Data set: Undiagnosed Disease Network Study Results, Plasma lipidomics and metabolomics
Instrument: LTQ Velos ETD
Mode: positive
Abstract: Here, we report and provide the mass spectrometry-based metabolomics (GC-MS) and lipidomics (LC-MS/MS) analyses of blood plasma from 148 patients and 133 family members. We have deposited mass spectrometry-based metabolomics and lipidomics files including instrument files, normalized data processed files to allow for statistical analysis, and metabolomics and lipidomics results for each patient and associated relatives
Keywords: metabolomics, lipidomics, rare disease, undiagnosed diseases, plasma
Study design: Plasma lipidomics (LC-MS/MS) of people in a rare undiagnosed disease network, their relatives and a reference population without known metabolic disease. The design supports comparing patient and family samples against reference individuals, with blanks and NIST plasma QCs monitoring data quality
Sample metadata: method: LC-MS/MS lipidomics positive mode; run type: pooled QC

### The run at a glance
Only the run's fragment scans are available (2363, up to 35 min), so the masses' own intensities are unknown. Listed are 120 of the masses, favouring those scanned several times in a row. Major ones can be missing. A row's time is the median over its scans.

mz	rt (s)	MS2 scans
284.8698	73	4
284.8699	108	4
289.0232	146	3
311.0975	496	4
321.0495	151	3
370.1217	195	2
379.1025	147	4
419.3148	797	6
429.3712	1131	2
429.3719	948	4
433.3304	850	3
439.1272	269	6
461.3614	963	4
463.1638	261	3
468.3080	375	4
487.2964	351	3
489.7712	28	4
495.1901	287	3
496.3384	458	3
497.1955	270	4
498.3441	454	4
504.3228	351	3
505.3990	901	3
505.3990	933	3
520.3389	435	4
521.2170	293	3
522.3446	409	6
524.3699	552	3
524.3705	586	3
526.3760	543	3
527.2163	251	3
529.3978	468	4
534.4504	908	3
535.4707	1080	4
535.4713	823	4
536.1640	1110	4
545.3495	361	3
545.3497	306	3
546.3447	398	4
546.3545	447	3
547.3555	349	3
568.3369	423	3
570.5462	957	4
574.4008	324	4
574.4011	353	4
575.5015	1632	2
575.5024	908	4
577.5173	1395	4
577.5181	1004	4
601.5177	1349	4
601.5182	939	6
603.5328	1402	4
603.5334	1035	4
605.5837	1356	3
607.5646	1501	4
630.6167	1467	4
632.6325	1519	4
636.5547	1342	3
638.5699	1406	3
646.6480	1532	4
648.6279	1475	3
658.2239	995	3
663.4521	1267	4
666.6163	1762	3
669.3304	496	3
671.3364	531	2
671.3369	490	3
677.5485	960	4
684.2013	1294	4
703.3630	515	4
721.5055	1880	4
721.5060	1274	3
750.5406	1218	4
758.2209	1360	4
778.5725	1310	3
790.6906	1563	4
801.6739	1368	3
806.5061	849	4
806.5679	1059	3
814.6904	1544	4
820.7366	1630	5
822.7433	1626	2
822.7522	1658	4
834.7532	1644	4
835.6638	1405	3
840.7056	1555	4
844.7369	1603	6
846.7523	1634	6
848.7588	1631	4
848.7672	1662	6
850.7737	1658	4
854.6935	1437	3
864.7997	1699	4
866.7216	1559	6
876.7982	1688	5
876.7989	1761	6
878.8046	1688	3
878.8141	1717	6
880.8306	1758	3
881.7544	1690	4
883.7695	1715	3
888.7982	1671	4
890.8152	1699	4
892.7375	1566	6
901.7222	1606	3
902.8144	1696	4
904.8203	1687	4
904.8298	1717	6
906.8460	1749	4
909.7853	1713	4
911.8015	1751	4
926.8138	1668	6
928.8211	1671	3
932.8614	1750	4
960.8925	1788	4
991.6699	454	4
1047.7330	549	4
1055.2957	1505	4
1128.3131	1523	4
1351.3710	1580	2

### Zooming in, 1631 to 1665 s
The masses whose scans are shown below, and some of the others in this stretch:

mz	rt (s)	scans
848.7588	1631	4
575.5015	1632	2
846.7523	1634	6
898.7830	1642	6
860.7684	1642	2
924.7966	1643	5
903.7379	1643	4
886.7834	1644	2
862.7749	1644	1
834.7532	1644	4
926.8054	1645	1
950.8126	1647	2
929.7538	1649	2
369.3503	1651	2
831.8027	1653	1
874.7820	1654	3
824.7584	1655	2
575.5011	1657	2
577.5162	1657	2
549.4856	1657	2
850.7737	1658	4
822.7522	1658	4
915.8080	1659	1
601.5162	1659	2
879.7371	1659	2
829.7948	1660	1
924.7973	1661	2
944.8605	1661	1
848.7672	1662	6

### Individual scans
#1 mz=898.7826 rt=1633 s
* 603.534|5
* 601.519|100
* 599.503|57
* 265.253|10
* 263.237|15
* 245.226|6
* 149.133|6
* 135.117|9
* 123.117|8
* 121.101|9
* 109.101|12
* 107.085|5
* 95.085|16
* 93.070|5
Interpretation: Level 3: TG 54:5 | C57H100O6 | [M+NH4]+.
Annotated peaks:
m/z 603.534 C39H71O4+
m/z 601.519 C39H69O4+
m/z 599.503 C39H67O4+
m/z 265.253 C18H33O+
m/z 263.237 C18H31O+
m/z 245.226 C18H29+
m/z 149.133 C11H17+
m/z 135.117 C10H15+
m/z 123.117 C9H15+
m/z 121.101 C9H13+
m/z 109.101 C8H13+
m/z 107.085 C8H11+
m/z 95.085 C7H11+
m/z 93.070 C7H9+

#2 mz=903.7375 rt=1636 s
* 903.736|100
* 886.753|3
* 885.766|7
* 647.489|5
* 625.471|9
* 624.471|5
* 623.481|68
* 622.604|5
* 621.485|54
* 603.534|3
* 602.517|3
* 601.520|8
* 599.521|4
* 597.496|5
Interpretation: Comes out with scan 1, and together they fit one molecule, C57H100O6, as [M+NH4]+ there and [M+Na]+ here. The ion is then C57H100NaO6+.

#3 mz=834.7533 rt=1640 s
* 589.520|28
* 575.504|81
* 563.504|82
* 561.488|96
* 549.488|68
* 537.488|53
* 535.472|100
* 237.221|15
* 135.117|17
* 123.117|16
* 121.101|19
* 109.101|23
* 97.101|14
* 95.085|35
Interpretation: triacylglycerol; TG 49:2; C52H96O6; [M+NH4]+.
Annotated peaks:
m/z 589.520 C38H69O4+
m/z 575.504 C37H67O4+
m/z 563.504 C36H67O4+
m/z 561.488 C36H65O4+
m/z 549.488 C35H65O4+
m/z 537.488 C34H65O4+
m/z 535.472 C34H63O4+
m/z 237.221 C16H29O+
m/z 135.117 C10H15+
m/z 123.117 C9H15+
m/z 121.101 C9H13+
m/z 109.101 C8H13+
m/z 97.101 C7H13+
m/z 95.085 C7H11+

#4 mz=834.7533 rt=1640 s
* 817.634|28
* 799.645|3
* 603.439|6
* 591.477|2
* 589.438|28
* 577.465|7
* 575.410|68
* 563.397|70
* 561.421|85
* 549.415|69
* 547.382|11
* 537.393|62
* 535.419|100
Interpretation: Ion formula C52H100NO6+; adduct and structure open. A better scan would help confirm this. Much of the strong signal is not assigned to this ion.

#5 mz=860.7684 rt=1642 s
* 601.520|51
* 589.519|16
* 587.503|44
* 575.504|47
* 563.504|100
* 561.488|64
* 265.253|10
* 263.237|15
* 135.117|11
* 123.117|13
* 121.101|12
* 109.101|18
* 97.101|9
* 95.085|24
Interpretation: Lipid: TG 51:3 (C54H98O6, [M+NH4]+).
Annotated peaks:
m/z 601.520 C39H69O4+
m/z 589.519 C38H69O4+
m/z 587.503 C38H67O4+
m/z 575.504 C37H67O4+
m/z 563.504 C36H67O4+
m/z 561.488 C36H65O4+
m/z 265.253 C18H33O+
m/z 263.237 C18H31O+
m/z 135.117 C10H15+
m/z 123.117 C9H15+
m/z 121.101 C9H13+
m/z 109.101 C8H13+
m/z 97.101 C7H13+
m/z 95.085 C7H11+

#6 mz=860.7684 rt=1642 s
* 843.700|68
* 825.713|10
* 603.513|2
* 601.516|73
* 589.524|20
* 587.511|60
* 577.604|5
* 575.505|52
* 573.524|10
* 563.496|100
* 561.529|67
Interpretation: Ion formula C54H102NO6+; adduct and structure open.

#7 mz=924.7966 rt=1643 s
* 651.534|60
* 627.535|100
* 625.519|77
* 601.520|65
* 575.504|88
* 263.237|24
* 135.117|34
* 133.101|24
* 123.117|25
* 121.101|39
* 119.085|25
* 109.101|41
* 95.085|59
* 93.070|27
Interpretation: triacylglycerol; TG 56:6; C59H102O6; [M+NH4]+.
Annotated peaks:
m/z 651.534 C43H71O4+
m/z 627.535 C41H71O4+
m/z 625.519 C41H69O4+
m/z 601.520 C39H69O4+
m/z 575.504 C37H67O4+
m/z 263.237 C18H31O+
m/z 135.117 C10H15+
m/z 133.101 C10H13+
m/z 123.117 C9H15+
m/z 121.101 C9H13+
m/z 119.085 C9H11+
m/z 109.101 C8H13+
m/z 95.085 C7H11+
m/z 93.070 C7H9+

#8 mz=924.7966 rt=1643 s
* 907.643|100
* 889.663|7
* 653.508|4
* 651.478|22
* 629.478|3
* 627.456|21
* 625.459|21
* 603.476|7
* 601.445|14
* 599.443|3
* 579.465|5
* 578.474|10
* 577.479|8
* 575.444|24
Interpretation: Best ion formula, uncertain: C59H106NO6+. A better scan would help confirm this. Much of the strong signal is not assigned to this ion.

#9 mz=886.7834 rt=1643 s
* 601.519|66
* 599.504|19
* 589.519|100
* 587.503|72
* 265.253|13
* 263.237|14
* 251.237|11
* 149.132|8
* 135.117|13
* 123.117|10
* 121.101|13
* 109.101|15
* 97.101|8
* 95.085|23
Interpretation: [M+NH4]+ of TG 53:4, C56H100O6 (rule-based lipid annotation). Sum composition; the individual chains are not resolved.
Annotated peaks:
m/z 601.519 C39H69O4+
m/z 599.504 C39H67O4+
m/z 589.519 C38H69O4+
m/z 587.503 C38H67O4+
m/z 265.253 C18H33O+
m/z 263.237 C18H31O+
m/z 251.237 C17H31O+
m/z 149.132 C11H17+
m/z 135.117 C10H15+
m/z 123.117 C9H15+
m/z 121.101 C9H13+
m/z 109.101 C8H13+
m/z 97.101 C7H13+
m/z 95.085 C7H11+

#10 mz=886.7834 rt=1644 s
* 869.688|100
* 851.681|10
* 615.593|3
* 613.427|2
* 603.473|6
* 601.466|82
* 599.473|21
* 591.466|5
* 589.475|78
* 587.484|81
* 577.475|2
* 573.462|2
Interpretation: Best ion formula, uncertain: C56H104NO6+. Much of the strong signal is not assigned to this ion.

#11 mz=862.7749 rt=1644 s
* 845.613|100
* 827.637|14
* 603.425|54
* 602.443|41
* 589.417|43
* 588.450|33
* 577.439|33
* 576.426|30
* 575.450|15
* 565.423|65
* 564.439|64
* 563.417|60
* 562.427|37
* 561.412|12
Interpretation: Best ion formula, uncertain: C54H102NO6+. The selected precursor is its M+2 isotope peak.

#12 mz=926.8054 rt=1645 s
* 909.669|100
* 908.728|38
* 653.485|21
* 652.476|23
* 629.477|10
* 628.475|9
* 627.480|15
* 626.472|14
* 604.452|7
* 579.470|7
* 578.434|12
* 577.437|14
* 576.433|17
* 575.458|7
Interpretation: Ion formula C59H106NO6+; adduct and structure open. The selected precursor is its M+2 isotope peak.

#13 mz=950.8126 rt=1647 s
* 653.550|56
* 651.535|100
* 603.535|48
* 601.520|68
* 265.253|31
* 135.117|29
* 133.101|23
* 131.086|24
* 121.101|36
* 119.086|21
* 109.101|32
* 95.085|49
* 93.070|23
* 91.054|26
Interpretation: [M+NH4]+ of TG 58:7, C61H104O6 (rule-based lipid annotation).
Annotated peaks:
m/z 653.550 C43H73O4+
m/z 651.535 C43H71O4+
m/z 603.535 C39H71O4+
m/z 601.520 C39H69O4+
m/z 265.253 C18H33O+
m/z 135.117 C10H15+
m/z 133.101 C10H13+
m/z 131.086 C10H11+
m/z 121.101 C9H13+
m/z 119.086 C9H11+
m/z 109.101 C8H13+
m/z 95.085 C7H11+
m/z 93.070 C7H9+
m/z 91.054 C7H7+

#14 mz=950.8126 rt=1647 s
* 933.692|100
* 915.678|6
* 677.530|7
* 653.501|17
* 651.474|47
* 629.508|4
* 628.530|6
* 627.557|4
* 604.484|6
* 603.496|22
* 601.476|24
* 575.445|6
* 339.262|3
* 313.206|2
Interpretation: Best ion formula, uncertain: C61H108NO6+. Much of the strong signal is not assigned to this ion.

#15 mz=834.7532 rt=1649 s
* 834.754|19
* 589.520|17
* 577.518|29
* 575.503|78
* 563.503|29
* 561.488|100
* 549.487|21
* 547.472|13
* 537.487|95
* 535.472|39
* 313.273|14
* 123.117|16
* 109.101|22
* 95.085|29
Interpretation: Lipid: TG 49:2 (C52H96O6, [M+NH4]+).
Annotated peaks:
m/z 834.754 C52H100NO6+ precursor
m/z 589.520 C38H69O4+
m/z 577.518 C37H69O4+
m/z 575.503 C37H67O4+
m/z 563.503 C36H67O4+
m/z 561.488 C36H65O4+
m/z 549.487 C35H65O4+
m/z 547.472 C35H63O4+
m/z 537.487 C34H65O4+
m/z 535.472 C34H63O4+
m/z 313.273 C19H37O3+
m/z 123.117 C9H15+
m/z 109.101 C8H13+
m/z 95.085 C7H11+

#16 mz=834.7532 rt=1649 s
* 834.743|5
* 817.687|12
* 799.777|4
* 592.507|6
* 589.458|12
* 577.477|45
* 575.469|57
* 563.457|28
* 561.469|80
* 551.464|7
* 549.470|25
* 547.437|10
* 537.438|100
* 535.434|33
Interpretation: Ion formula C52H100NO6+; adduct and structure open. A better scan would help confirm this. Much of the strong signal is not assigned to this ion.

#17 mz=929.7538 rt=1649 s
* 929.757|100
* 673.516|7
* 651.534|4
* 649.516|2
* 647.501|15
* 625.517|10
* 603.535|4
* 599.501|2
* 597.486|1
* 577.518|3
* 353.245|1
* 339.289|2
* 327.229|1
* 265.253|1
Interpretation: Best ion formula, uncertain: C59H102NaO6+.
Annotated peaks:
m/z 929.757 C59H102NaO6+ precursor
m/z 673.516 C43H70NaO4+
m/z 603.535 C39H71O4+
m/z 353.245 C22H34NaO2+
m/z 339.289 C21H39O3+
m/z 327.229 C20H32NaO2+
m/z 265.253 C18H33O+

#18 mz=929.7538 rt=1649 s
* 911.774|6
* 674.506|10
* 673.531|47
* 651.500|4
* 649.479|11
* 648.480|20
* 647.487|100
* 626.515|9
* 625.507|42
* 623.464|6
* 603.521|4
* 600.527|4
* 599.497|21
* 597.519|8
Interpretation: Ion formula C59H102NaO6+; adduct and structure open. A better scan would help confirm this. Much of the strong signal is not assigned to this ion.

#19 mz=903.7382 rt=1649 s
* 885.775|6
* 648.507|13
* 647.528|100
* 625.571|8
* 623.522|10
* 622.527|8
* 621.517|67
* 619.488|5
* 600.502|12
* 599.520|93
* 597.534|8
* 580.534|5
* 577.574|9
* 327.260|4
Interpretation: This mass peaks at the same time as that of scan 1, and together they fit one molecule, C57H100O6, as [M+NH4]+ there and [M+Na]+ here. The ion is then C57H100NaO6+.

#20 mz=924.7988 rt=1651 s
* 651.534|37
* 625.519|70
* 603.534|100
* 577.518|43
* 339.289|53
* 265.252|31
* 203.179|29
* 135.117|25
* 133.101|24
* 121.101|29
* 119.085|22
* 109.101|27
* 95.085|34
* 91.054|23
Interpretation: triacylglycerol; TG 56:6; C59H102O6; [M+NH4]+.
Annotated peaks:
m/z 651.534 C43H71O4+
m/z 625.519 C41H69O4+
m/z 603.534 C39H71O4+
m/z 577.518 C37H69O4+
m/z 339.289 C21H39O3+
m/z 265.252 C18H33O+
m/z 203.179 C15H23+
m/z 135.117 C10H15+
m/z 133.101 C10H13+
m/z 121.101 C9H13+
m/z 119.085 C9H11+
m/z 109.101 C8H13+
m/z 95.085 C7H11+
m/z 91.054 C7H7+

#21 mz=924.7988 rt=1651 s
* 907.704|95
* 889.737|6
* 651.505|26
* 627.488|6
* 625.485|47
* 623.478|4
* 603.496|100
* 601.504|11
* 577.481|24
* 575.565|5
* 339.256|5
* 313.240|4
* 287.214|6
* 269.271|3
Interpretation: Best ion formula, uncertain: C59H106NO6+.
Annotated peaks:
m/z 625.485 C40H65O5+
m/z 603.496 C38H67O5+
m/z 601.504 C38H67NO4+•
m/z 577.481 C36H65O5+

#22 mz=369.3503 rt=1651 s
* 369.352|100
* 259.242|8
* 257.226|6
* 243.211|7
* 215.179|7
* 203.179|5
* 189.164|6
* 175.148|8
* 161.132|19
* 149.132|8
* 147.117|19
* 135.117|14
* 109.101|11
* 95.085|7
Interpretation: Ion formula C27H45+; adduct and structure open. (p = 1.00). Likely class: Steroids and steroid derivatives.
Annotated peaks:
m/z 369.352 C27H45+ precursor
m/z 259.242 C19H31+
m/z 257.226 C19H29+
m/z 243.211 C18H27+
m/z 215.179 C16H23+
m/z 203.179 C15H23+
m/z 189.164 C14H21+
m/z 175.148 C13H19+
m/z 161.132 C12H17+
m/z 149.132 C11H17+
m/z 147.117 C11H15+
m/z 135.117 C10H15+
m/z 109.101 C8H13+
m/z 95.085 C7H11+

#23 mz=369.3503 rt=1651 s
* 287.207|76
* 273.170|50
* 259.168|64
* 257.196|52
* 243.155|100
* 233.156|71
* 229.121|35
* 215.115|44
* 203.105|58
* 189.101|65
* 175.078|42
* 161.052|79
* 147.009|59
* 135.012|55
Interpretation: Ion formula C27H45+; adduct and structure open. A better scan would help confirm this. Much of the strong signal is not assigned to this ion.

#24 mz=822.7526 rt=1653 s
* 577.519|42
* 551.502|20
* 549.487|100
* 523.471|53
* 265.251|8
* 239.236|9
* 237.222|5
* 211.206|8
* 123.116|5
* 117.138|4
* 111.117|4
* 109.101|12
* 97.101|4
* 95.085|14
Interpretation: triacylglycerol; TG 48:1; C51H96O6; [M+NH4]+.
Annotated peaks:
m/z 577.519 C37H69O4+
m/z 551.502 C35H67O4+
m/z 549.487 C35H65O4+
m/z 523.471 C33H63O4+
m/z 239.236 C16H31O+
m/z 237.222 C16H29O+
m/z 211.206 C14H27O+
m/z 123.116 C9H15+
m/z 111.117 C8H15+
m/z 109.101 C8H13+
m/z 95.085 C7H11+

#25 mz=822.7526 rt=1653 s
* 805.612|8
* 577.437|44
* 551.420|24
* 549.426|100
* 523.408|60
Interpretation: Best ion formula, uncertain: C51H100NO6+. A better scan would help confirm this. Much of the strong signal is not assigned to this ion.

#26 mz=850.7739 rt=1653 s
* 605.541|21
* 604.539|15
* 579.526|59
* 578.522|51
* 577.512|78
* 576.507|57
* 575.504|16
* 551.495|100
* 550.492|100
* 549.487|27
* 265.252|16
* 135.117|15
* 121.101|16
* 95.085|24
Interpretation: Ion formula C53H102NO6+; adduct and structure open. The selected precursor is its M+2 isotope peak.

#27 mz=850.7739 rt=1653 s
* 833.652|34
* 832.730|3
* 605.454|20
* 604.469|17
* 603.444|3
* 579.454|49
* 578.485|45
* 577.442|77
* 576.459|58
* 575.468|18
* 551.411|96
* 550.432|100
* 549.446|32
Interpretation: Best ion formula, uncertain: C53H102NO6+. The selected precursor is its M+2 isotope peak.

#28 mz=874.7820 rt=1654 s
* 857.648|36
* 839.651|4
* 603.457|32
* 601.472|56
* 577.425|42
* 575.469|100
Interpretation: Ion formula C55H104NO6+; adduct and structure open. A better scan would help confirm this. Much of the strong signal is not assigned to this ion.

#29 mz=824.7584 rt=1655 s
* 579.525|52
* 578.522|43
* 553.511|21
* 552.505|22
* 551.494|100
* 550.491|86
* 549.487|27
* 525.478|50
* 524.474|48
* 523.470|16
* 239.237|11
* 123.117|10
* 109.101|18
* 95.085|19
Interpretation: Best ion formula, uncertain: C51H100NO6+. The selected precursor is its M+2 isotope peak.

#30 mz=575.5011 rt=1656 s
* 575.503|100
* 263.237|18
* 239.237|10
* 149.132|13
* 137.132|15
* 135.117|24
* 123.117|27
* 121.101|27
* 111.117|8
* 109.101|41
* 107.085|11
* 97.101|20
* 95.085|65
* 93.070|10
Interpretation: Likely formula C37H68O5 ([M+H-H2O]+, ion C37H67O4+). (p = 0.95). Likely class: Glycerolipids.
Annotated peaks:
m/z 575.503 C37H67O4+ precursor
m/z 263.237 C18H31O+
m/z 239.237 C16H31O+
m/z 149.132 C11H17+
m/z 137.132 C10H17+
m/z 135.117 C10H15+
m/z 123.117 C9H15+
m/z 121.101 C9H13+
m/z 111.117 C8H15+
m/z 109.101 C8H13+
m/z 107.085 C8H11+
m/z 97.101 C7H13+
m/z 95.085 C7H11+
m/z 93.070 C7H9+

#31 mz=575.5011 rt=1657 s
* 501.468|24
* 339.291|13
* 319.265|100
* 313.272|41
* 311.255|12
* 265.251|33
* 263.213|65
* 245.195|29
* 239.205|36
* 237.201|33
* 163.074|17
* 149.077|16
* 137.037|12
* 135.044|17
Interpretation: Best ion formula, uncertain: C37H67O4+. A better scan would help confirm this.

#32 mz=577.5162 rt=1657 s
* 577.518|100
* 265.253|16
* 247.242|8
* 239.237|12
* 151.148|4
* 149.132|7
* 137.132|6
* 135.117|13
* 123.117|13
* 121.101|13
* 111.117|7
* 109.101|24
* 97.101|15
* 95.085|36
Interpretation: Ion formula C37H69O4+; adduct and structure open. (p = 1.00). Likely class: Glycerolipids.
Annotated peaks:
m/z 577.518 C37H69O4+ precursor
m/z 265.253 C18H33O+
m/z 247.242 C18H31+
m/z 239.237 C16H31O+
m/z 151.148 C11H19+
m/z 149.132 C11H17+
m/z 137.132 C10H17+
m/z 135.117 C10H15+
m/z 123.117 C9H15+
m/z 121.101 C9H13+
m/z 111.117 C8H15+
m/z 109.101 C8H13+
m/z 97.101 C7H13+
m/z 95.085 C7H11+

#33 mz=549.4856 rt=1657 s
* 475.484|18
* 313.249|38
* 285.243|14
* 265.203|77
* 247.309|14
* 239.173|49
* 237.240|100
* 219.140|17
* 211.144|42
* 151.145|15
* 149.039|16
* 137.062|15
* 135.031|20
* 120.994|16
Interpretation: Ion formula C35H65O4+; adduct and structure open. A better scan would help confirm this. Much of the strong signal is not assigned to this ion.

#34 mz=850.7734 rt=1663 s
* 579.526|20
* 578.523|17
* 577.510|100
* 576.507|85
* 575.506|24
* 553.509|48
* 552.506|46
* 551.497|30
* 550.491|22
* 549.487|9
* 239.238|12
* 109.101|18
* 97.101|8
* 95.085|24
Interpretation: Ion formula C53H102NO6+; adduct and structure open. The selected precursor is its M+2 isotope peak.

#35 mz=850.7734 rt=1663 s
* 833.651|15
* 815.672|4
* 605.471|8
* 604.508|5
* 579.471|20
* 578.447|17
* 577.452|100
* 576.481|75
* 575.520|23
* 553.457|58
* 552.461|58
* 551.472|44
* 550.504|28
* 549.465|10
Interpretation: Ion formula C53H102NO6+; adduct and structure open. The selected precursor is its M+2 isotope peak.

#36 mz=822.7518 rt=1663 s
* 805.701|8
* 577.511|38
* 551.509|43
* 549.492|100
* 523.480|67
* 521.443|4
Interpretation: Ion formula C51H100NO6+; adduct and structure open. A better scan would help confirm this.

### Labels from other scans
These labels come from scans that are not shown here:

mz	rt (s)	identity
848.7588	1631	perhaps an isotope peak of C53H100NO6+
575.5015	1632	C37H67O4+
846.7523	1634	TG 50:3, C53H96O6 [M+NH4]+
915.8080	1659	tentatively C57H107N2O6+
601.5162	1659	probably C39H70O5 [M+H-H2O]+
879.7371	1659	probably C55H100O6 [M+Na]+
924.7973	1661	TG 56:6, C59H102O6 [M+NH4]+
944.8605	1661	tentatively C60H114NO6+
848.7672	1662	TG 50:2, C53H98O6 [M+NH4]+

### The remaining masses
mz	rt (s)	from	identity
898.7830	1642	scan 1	TG 54:5, C57H100O6 [M+NH4]+
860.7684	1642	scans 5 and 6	TG 51:3, C54H98O6 [M+NH4]+
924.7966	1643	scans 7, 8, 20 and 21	TG 56:6, C59H102O6 [M+NH4]+
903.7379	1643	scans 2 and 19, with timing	probably [M+Na]+ of the molecule that gives 898.7830 (TG 54:5)
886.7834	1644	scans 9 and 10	TG 53:4, C56H100O6 [M+NH4]+
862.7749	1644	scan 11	perhaps an isotope peak of C54H102NO6+
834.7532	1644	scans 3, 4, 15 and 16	TG 49:2, C52H96O6 [M+NH4]+
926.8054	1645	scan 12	perhaps an isotope peak of C59H106NO6+
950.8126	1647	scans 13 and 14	TG 58:7, C61H104O6 [M+NH4]+
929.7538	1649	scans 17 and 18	tentatively C59H102NaO6+
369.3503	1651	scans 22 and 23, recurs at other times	C27H45+ (perhaps background, or a peak's tail)
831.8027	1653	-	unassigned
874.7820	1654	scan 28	probably C55H104NO6+ (the spectrum may be mixed)
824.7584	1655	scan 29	perhaps an isotope peak of C51H100NO6+
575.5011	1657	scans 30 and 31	probably C37H68O5 [M+H-H2O]+
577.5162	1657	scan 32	C37H69O4+
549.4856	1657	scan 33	probably C35H65O4+ (the spectrum may be mixed)
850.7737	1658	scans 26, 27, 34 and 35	perhaps an isotope peak of C53H102NO6+
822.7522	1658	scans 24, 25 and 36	TG 48:1, C51H96O6 [M+NH4]+
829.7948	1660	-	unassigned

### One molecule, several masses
- At 1642 s, 2 masses probably come from one molecule, TG 54:5 (C57H100O6): 898.7830 [M+NH4]+ and 903.7379 [M+Na]+.